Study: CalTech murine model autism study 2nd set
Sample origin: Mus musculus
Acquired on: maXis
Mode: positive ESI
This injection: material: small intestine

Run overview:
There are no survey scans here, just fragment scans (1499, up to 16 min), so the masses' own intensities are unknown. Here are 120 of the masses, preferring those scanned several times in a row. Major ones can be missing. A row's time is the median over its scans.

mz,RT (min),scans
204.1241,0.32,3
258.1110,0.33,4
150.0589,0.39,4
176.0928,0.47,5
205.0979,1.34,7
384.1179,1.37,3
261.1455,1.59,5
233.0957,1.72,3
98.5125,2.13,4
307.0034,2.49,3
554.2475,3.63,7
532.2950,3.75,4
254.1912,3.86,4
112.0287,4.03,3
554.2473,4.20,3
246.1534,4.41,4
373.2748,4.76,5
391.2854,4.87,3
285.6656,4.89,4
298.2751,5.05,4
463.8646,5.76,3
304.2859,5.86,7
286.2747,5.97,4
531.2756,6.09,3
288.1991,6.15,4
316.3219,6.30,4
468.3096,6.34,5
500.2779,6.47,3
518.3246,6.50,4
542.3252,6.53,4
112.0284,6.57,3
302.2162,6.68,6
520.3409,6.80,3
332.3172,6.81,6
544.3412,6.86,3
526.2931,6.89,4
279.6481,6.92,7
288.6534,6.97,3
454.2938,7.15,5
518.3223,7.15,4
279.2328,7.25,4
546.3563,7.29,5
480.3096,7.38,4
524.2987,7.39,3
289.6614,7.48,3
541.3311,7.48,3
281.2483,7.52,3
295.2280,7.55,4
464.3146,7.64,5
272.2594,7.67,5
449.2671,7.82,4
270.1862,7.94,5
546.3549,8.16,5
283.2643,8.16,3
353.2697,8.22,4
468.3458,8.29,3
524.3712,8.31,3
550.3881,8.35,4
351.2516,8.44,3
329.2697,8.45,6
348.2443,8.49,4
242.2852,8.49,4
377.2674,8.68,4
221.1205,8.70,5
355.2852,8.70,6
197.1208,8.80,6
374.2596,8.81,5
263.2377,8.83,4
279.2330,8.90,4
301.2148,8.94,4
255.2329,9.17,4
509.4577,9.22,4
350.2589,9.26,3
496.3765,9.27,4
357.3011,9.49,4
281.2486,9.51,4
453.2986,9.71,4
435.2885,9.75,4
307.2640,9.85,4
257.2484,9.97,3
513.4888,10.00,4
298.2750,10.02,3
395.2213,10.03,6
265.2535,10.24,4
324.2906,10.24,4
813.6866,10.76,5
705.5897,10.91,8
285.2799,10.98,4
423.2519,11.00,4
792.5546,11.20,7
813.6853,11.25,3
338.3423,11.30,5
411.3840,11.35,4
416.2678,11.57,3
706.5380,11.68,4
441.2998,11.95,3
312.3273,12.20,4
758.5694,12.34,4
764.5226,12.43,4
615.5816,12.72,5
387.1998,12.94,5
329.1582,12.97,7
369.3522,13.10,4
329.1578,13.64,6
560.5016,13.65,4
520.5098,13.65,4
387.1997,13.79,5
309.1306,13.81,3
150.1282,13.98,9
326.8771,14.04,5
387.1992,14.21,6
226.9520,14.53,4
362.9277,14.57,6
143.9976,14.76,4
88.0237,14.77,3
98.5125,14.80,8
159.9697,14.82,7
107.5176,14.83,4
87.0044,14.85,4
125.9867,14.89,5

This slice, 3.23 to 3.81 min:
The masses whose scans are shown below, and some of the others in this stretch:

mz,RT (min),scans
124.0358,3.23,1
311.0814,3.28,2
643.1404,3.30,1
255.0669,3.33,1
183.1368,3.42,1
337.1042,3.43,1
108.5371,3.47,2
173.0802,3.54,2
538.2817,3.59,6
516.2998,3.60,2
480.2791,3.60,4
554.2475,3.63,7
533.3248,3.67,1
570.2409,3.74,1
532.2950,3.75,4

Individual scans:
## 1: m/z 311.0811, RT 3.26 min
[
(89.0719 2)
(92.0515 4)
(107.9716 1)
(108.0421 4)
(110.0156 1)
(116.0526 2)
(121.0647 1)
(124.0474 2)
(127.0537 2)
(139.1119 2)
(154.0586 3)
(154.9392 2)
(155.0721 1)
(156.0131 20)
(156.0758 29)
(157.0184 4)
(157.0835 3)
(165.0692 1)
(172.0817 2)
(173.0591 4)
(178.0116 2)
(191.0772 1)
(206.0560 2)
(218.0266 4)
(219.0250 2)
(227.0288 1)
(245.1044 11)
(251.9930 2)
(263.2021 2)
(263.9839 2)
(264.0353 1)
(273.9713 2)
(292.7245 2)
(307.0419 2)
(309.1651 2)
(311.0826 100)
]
The ion is C12H15N4O4S+. This scan alone may not settle the call.

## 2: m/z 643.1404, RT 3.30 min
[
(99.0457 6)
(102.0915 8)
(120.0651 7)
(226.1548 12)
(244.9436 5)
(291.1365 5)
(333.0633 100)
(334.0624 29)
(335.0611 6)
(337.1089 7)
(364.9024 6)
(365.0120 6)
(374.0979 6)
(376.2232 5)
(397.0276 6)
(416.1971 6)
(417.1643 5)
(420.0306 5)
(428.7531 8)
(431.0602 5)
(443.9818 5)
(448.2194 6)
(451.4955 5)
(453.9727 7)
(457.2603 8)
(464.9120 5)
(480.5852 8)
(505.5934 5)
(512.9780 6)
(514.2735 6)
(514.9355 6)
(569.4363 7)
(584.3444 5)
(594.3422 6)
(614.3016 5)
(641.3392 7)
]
[2M+Na]+ of C12H14N4O4S; best candidate, uncertain: Sulfadimethoxine, COc1cc(NS(=O)(=O)c2ccc(N)cc2)nc(OC)n1. Another ion of the same compound would help confirm this.
Peaks: 102.0915: C5H12NO+ | 120.0651: C4H10NO3+ | 226.1548: C11H20N3O2+

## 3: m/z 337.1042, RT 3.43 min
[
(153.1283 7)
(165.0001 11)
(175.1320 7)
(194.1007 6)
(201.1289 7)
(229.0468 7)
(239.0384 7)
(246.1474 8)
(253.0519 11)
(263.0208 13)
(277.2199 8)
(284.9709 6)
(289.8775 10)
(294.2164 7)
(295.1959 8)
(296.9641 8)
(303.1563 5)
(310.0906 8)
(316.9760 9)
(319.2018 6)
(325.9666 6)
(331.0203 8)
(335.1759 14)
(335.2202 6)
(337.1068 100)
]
Best ion formula, uncertain: C18H18NaO5+. Another ion of the same compound would help confirm this.

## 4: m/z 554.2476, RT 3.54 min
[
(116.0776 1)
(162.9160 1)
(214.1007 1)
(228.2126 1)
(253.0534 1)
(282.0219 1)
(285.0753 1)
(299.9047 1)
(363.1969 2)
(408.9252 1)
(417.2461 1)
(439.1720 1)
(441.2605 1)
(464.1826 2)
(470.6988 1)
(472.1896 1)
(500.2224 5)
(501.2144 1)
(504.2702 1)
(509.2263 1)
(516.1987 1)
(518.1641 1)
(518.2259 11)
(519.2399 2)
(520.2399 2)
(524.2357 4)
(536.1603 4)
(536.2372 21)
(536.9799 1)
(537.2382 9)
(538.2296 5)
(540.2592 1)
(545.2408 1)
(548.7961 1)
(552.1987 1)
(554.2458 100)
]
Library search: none. No confident formula. Losses from the precursor: H2O to 536.2372, CH2O to 524.2357, 2 H2O to 518.2259.

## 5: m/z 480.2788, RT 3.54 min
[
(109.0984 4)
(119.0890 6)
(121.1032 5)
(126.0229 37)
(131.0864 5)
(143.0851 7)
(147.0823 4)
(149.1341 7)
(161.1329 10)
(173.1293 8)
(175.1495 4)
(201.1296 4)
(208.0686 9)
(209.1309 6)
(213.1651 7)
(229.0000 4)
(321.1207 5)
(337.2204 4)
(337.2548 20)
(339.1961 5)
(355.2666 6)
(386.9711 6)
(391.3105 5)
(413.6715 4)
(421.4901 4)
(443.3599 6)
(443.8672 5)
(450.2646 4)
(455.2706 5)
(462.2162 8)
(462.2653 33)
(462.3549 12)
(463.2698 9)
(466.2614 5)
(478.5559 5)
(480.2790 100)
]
The ion is C26H42NO5S+. Possibly formed in the source.

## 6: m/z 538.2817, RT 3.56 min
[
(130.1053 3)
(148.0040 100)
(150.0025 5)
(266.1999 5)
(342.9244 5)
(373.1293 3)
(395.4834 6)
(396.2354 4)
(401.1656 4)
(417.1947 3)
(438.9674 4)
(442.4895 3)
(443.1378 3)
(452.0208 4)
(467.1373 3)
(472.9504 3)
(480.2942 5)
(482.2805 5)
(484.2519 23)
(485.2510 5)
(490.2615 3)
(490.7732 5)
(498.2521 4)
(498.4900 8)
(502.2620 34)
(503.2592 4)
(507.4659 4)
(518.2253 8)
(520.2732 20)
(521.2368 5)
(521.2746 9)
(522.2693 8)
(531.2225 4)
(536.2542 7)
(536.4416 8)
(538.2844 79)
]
[M+Na]+ of C26H45NO7S; a weak lead is Taurocholic acid, CC(CCC(=O)NCCS(=O)(=O)O)C1CCC2C3C(O)CC4CC(O)CCC4(C)C3CC(O)C12C or something close to it. Likely class: Steroids and steroid derivatives.
Peaks: 401.1656: C19H29O7S+ | 480.2942: C24H43NNaO7+ | 520.2732: C26H43NNaO6S+ | 538.2844: C26H45NNaO7S+ (precursor)

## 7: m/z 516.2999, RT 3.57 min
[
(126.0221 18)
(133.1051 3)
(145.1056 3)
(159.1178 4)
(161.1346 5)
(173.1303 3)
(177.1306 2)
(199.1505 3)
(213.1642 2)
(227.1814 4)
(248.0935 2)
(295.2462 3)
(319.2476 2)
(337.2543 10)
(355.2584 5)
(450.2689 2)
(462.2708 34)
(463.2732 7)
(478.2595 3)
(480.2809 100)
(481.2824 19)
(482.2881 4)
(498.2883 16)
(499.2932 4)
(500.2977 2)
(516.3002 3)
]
Comes out with scan 6, and the two masses fit one molecule, C26H45NO7S, as [M+Na]+ there and [M+H]+ here. Going by this scan only: taurohyocholic acid, CC(CCC(=O)NCCS(=O)(=O)O)C1CCC2C3C(O)C(O)C4CC(O)CCC4(C)C3CCC12C or a close isomer (C26H45NO7S, [M+H]+).
Possible structures for C26H45NO7S [M+H]+ (probability): taurohyocholic acid, CC(CCC(=O)NCCS(=O)(=O)O)C1CCC2C3C(O)C(O)C4CC(O)CCC4(C)C3CCC12C 31% | CC(CCC(=O)NCCS(=O)(=O)O)C1CCC2C3CC(O)C4CC(O)CCC4(C)C3CC(O)C12C 7% | CC(CCC(=O)NCCS(=O)(=O)O)C1CCC2C3(O)CCC4CC(O)CCC4(C)C3CC(O)C12C 5% | not listed 57%
Peaks: 126.0221: C2H8NO3S+ | 337.2543: C24H33O+ | 480.2809: C26H42NO5S+ | 498.2883: C26H44NO6S+ | 516.3002: C26H46NO7S+ (precursor)

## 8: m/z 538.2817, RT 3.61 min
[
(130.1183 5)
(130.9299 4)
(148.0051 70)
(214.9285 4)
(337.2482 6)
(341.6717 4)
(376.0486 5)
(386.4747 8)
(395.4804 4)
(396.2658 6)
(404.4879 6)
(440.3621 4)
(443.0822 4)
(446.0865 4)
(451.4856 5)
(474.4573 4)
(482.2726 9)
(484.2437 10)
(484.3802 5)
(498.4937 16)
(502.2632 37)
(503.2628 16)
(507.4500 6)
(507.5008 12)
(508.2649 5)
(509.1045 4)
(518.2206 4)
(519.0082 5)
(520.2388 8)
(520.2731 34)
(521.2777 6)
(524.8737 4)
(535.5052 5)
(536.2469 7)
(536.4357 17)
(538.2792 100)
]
Appears at about the same time as scan 7, and the two masses fit one molecule, C26H45NO7S, as [M+H]+ there and [M+Na]+ here. From this scan alone: [M+Na]+ of C26H45NO7S; a weak lead is Taurocholic acid, CC(CCC(=O)NCCS(=O)(=O)O)C1CCC2C3C(O)CC4CC(O)CCC4(C)C3CC(O)C12C or something close to it. Likely class: Steroids and steroid derivatives.
Peaks: 148.0051: C2H7NNaO3S+ | 482.2726: C26H42O6S+• | 520.2731: C26H43NNaO6S+ | 538.2792: C26H45NNaO7S+ (precursor)

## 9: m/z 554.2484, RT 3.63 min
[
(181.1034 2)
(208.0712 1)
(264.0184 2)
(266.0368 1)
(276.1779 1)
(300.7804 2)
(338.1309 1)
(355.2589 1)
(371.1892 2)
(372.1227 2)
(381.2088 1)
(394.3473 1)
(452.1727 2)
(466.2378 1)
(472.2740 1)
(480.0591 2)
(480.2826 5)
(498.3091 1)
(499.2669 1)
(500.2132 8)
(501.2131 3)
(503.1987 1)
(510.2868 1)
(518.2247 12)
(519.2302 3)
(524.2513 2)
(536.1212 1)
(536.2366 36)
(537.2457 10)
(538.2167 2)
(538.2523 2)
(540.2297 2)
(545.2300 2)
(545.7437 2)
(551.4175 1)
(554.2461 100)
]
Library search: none. Formula candidates: C30H34F2N3O5+ 0.17. Losses from the precursor: H2O to 536.2366.

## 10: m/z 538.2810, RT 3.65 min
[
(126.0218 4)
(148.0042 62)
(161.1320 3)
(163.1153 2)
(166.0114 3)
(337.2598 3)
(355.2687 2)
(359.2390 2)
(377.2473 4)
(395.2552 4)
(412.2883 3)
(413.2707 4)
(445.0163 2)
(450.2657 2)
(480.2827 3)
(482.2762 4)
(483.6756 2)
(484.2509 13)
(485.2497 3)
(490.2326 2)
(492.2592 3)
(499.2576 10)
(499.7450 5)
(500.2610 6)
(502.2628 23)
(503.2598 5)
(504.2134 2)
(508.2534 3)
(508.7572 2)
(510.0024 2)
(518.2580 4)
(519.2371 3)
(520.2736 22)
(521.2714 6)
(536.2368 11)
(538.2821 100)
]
Comes out with scan 7, and together they fit one molecule, C26H45NO7S, as [M+H]+ there and [M+Na]+ here. The ion is then C26H45NNaO7S+.
Peaks: 126.0218: C2H8NO3S+ | 161.1320: C12H17+ | 166.0114: C5H5NNaO4+ | 337.2598: C17H37O6+ | 413.2707: C21H42NaO4S+ | 520.2736: C26H43NNaO6S+ | 538.2821: C26H45NNaO7S+ (precursor)

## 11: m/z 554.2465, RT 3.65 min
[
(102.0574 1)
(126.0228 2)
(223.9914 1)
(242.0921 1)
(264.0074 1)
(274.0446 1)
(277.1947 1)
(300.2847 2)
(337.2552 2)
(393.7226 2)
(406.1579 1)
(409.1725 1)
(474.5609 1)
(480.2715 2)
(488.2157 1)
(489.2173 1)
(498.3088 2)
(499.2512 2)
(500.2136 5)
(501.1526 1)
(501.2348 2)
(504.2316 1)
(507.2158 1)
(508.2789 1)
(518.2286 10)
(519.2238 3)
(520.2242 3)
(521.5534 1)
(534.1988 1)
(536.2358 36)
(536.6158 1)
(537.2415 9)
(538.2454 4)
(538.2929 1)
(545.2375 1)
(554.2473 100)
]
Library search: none. No confident formula. Losses from the precursor: H2O to 536.2358, 3 H2O to 500.2136.

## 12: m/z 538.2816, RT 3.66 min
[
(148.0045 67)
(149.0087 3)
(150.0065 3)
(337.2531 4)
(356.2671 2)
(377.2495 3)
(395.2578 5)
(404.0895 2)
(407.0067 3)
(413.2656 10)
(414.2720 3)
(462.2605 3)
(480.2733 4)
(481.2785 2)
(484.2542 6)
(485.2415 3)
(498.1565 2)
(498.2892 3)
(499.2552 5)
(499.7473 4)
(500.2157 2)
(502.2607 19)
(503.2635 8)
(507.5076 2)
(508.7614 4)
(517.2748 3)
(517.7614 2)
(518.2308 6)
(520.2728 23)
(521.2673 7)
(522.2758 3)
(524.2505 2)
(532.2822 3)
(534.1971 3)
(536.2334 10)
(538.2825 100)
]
Comes out with scan 7, and together they fit one molecule, C26H45NO7S, as [M+H]+ there and [M+Na]+ here. So this ion is probably C26H45NNaO7S+.
Peaks: 148.0045: C2H7NNaO3S+ | 377.2495: C21H38NaO2S+ | 413.2656: C24H38NaO4+ | 520.2728: C26H43NNaO6S+ | 538.2825: C26H45NNaO7S+ (precursor)

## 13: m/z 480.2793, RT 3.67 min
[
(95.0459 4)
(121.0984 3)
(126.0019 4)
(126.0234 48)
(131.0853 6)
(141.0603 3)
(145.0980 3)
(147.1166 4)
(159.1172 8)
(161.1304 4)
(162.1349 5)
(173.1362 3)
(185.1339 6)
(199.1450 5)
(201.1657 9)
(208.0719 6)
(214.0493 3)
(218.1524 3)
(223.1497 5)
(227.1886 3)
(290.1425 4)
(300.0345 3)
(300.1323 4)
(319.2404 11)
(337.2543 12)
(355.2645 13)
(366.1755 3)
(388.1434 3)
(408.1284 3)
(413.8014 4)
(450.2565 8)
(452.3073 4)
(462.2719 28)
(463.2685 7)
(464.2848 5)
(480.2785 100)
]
Comes out with scan 7, and together they fit one molecule, C26H45NO7S, as [M+H]+ there and [M+H-2H2O]+ here. The ion is then C26H42NO5S+.

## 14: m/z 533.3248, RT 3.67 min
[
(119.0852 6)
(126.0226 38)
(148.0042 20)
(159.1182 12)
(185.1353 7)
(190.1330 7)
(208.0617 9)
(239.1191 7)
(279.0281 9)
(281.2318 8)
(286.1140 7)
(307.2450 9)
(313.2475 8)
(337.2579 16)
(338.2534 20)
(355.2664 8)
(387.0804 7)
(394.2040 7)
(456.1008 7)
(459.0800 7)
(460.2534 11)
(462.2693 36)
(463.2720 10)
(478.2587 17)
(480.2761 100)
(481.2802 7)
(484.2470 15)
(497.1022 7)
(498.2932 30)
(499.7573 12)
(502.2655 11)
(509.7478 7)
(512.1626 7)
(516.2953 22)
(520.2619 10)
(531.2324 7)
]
Appears at about the same time as scan 7, and together they fit one molecule, C26H45NO7S, as [M+H]+ there and [M+NH4]+ here. So this ion is probably C26H49N2O7S+.

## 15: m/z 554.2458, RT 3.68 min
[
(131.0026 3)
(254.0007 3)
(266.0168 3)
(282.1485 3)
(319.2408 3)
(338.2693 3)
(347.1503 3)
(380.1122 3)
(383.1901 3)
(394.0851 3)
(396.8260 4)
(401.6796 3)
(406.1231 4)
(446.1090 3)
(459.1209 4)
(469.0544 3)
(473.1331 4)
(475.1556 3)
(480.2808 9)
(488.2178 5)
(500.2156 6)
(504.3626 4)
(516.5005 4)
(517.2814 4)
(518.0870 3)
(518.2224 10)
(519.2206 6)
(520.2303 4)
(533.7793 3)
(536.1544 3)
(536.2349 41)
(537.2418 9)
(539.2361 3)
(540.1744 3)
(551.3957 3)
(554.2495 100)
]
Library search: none. No confident formula. Losses from the precursor: H2O to 536.2349, 3 H2O to 500.2156.

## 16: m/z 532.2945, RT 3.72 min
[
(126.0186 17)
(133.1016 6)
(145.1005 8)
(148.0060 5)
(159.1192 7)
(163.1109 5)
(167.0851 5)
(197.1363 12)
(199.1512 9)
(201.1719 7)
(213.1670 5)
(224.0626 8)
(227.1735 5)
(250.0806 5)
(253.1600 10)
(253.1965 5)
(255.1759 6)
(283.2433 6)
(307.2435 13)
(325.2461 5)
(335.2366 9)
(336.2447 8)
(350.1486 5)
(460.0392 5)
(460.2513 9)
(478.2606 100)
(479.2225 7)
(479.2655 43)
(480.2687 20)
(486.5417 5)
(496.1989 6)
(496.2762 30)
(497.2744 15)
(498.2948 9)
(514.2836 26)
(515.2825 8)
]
[M+H]+ of C26H45NO8S; a weak lead is CC(CC(O)C(=O)NCCS(=O)(=O)O)C1CCC2C3C(O)CC4CC(O)CCC4(C)C3CC(O)C12C or something close to it.
Possible structures for C26H45NO8S [M+H]+ (probability): CC(CC(O)C(=O)NCCS(=O)(=O)O)C1CCC2C3C(O)CC4CC(O)CCC4(C)C3CC(O)C12C 16% | CC(CC(O)C(=O)NCCS(=O)(=O)O)C1CC(O)C2C3C(O)CC4CC(O)CCC4(C)C3CCC12C 3% | not listed 81%
Peaks: 126.0186: C5H4NO3+ | 133.1016: C10H13+ | 145.1005: C11H13+ | 148.0060: C4H6NO3S+ | 167.0851: C13H11+ | 197.1363: C12H21S+ | 199.1512: C12H23S+ | 213.1670: C13H25S+ | 253.1600: C18H21O+ | 253.1965: C19H25+ | 255.1759: C18H23O+ | 283.2433: C21H31+ | 307.2435: C23H31+ | 335.2366: C24H31O+ | 460.2513: C26H38NO4S+ | 496.2762: C26H42NO6S+ | 514.2836: C26H44NO7S+

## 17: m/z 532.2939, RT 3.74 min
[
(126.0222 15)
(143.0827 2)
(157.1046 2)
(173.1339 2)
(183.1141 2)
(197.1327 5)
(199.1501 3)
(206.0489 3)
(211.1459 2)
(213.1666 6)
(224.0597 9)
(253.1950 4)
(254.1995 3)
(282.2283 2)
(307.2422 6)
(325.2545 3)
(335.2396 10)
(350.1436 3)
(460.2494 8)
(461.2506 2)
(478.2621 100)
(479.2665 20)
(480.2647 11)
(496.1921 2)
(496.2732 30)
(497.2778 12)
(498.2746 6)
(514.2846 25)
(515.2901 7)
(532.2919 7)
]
[M+H]+ of C26H45NO8S; a weak lead is CC(CC(O)C(=O)NCCS(=O)(=O)O)C1CCC2C3C(O)CC4CC(O)CCC4(C)C3CC(O)C12C or something close to it.
Possible structures for C26H45NO8S [M+H]+ (probability): CC(CC(O)C(=O)NCCS(=O)(=O)O)C1CCC2C3C(O)CC4CC(O)CCC4(C)C3CC(O)C12C 16% | CC(CC(O)C(=O)NCCS(=O)(=O)O)C1CC(O)C2C3C(O)CC4CC(O)CCC4(C)C3CCC12C 3% | not listed 81%
Peaks: 126.0222: C2H8NO3S+ | 197.1327: C15H17+ | 224.0597: C7H14NO5S+ | 307.2422: C23H31+ | 335.2396: C21H35OS+ | 478.2621: C26H40NO5S+ | 496.2732: C26H42NO6S+ | 514.2846: C26H44NO7S+ | 532.2919: C26H46NO8S+ (precursor)

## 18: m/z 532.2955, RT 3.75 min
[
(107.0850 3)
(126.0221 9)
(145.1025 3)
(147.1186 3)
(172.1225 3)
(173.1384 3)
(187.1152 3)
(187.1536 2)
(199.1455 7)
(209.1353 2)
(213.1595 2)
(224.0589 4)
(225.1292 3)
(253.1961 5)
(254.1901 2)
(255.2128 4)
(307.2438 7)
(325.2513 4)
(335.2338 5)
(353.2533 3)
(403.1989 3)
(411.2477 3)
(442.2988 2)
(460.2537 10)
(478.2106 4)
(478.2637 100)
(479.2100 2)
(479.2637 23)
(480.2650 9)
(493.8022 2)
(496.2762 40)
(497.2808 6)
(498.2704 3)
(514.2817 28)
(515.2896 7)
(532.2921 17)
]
[M+H]+ of C26H45NO8S; a weak lead is CC(CC(O)C(=O)NCCS(=O)(=O)O)C1CCC2C3C(O)CC4CC(O)CCC4(C)C3CC(O)C12C or something close to it.
Possible structures for C26H45NO8S [M+H]+ (probability): CC(CC(O)C(=O)NCCS(=O)(=O)O)C1CCC2C3C(O)CC4CC(O)CCC4(C)C3CC(O)C12C 16% | CC(CC(O)C(=O)NCCS(=O)(=O)O)C1CC(O)C2C3C(O)CC4CC(O)CCC4(C)C3CCC12C 3% | not listed 81%
Peaks: 126.0221: C2H8NO3S+ | 253.1961: C19H25+ | 307.2438: C23H31+ | 460.2537: C26H38NO4S+ | 478.2637: C26H40NO5S+ | 496.2762: C26H42NO6S+ | 532.2921: C26H46NO8S+ (precursor)

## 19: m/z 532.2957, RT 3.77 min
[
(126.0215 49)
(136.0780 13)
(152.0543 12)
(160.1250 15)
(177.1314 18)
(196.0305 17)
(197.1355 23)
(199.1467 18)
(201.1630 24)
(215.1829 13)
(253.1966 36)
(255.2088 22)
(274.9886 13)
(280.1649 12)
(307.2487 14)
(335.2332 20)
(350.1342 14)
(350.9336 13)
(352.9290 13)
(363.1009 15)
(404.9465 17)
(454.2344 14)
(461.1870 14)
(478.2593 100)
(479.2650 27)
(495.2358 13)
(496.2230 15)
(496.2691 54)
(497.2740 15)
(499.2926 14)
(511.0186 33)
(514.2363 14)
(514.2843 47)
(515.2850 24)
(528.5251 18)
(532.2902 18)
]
Best ion formula, uncertain: C26H46NO8S+.

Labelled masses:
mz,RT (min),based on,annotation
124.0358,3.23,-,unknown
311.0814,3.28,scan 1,probably C12H15N4O4S+
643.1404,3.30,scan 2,"tentatively Sulfadimethoxine, C12H14N4O4S [2M+Na]+, often an added standard"
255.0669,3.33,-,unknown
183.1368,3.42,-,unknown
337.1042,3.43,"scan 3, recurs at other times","tentatively C18H18NaO5+ (perhaps background, or a peak's tail)"
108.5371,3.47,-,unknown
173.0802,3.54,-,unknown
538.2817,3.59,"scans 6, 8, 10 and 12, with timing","tentatively Taurocholic acid or an isomer, C26H45NO7S [M+Na]+, though it may just be [M+Na]+ of the molecule that gives 516.2998 (taurohyocholic acid or an isomer)"
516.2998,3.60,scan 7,"taurohyocholic acid or an isomer, C26H45NO7S [M+H]+"
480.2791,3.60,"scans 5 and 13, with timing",probably [M+H-2H2O]+ of the molecule that gives 516.2998 (taurohyocholic acid or an isomer)
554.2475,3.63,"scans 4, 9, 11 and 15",unknown
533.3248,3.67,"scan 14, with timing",probably [M+NH4]+ of the molecule that gives 516.2998 (taurohyocholic acid or an isomer)
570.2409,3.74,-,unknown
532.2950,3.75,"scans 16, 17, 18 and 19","tentatively CC(CC(O)C(=O)NCCS(=O)(=O)O)C1CCC2C3C(O)CC4CC(O)CCC4(C)C3CC(O)C12C or an isomer, C26H45NO8S [M+H]+"

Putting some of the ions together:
- At 3.60 min, 3 masses probably come from one molecule, taurohyocholic acid or an isomer (C26H45NO7S): 516.2998 [M+H]+, 533.3248 [M+NH4]+ and 480.2791 [M+H-2H2O]+.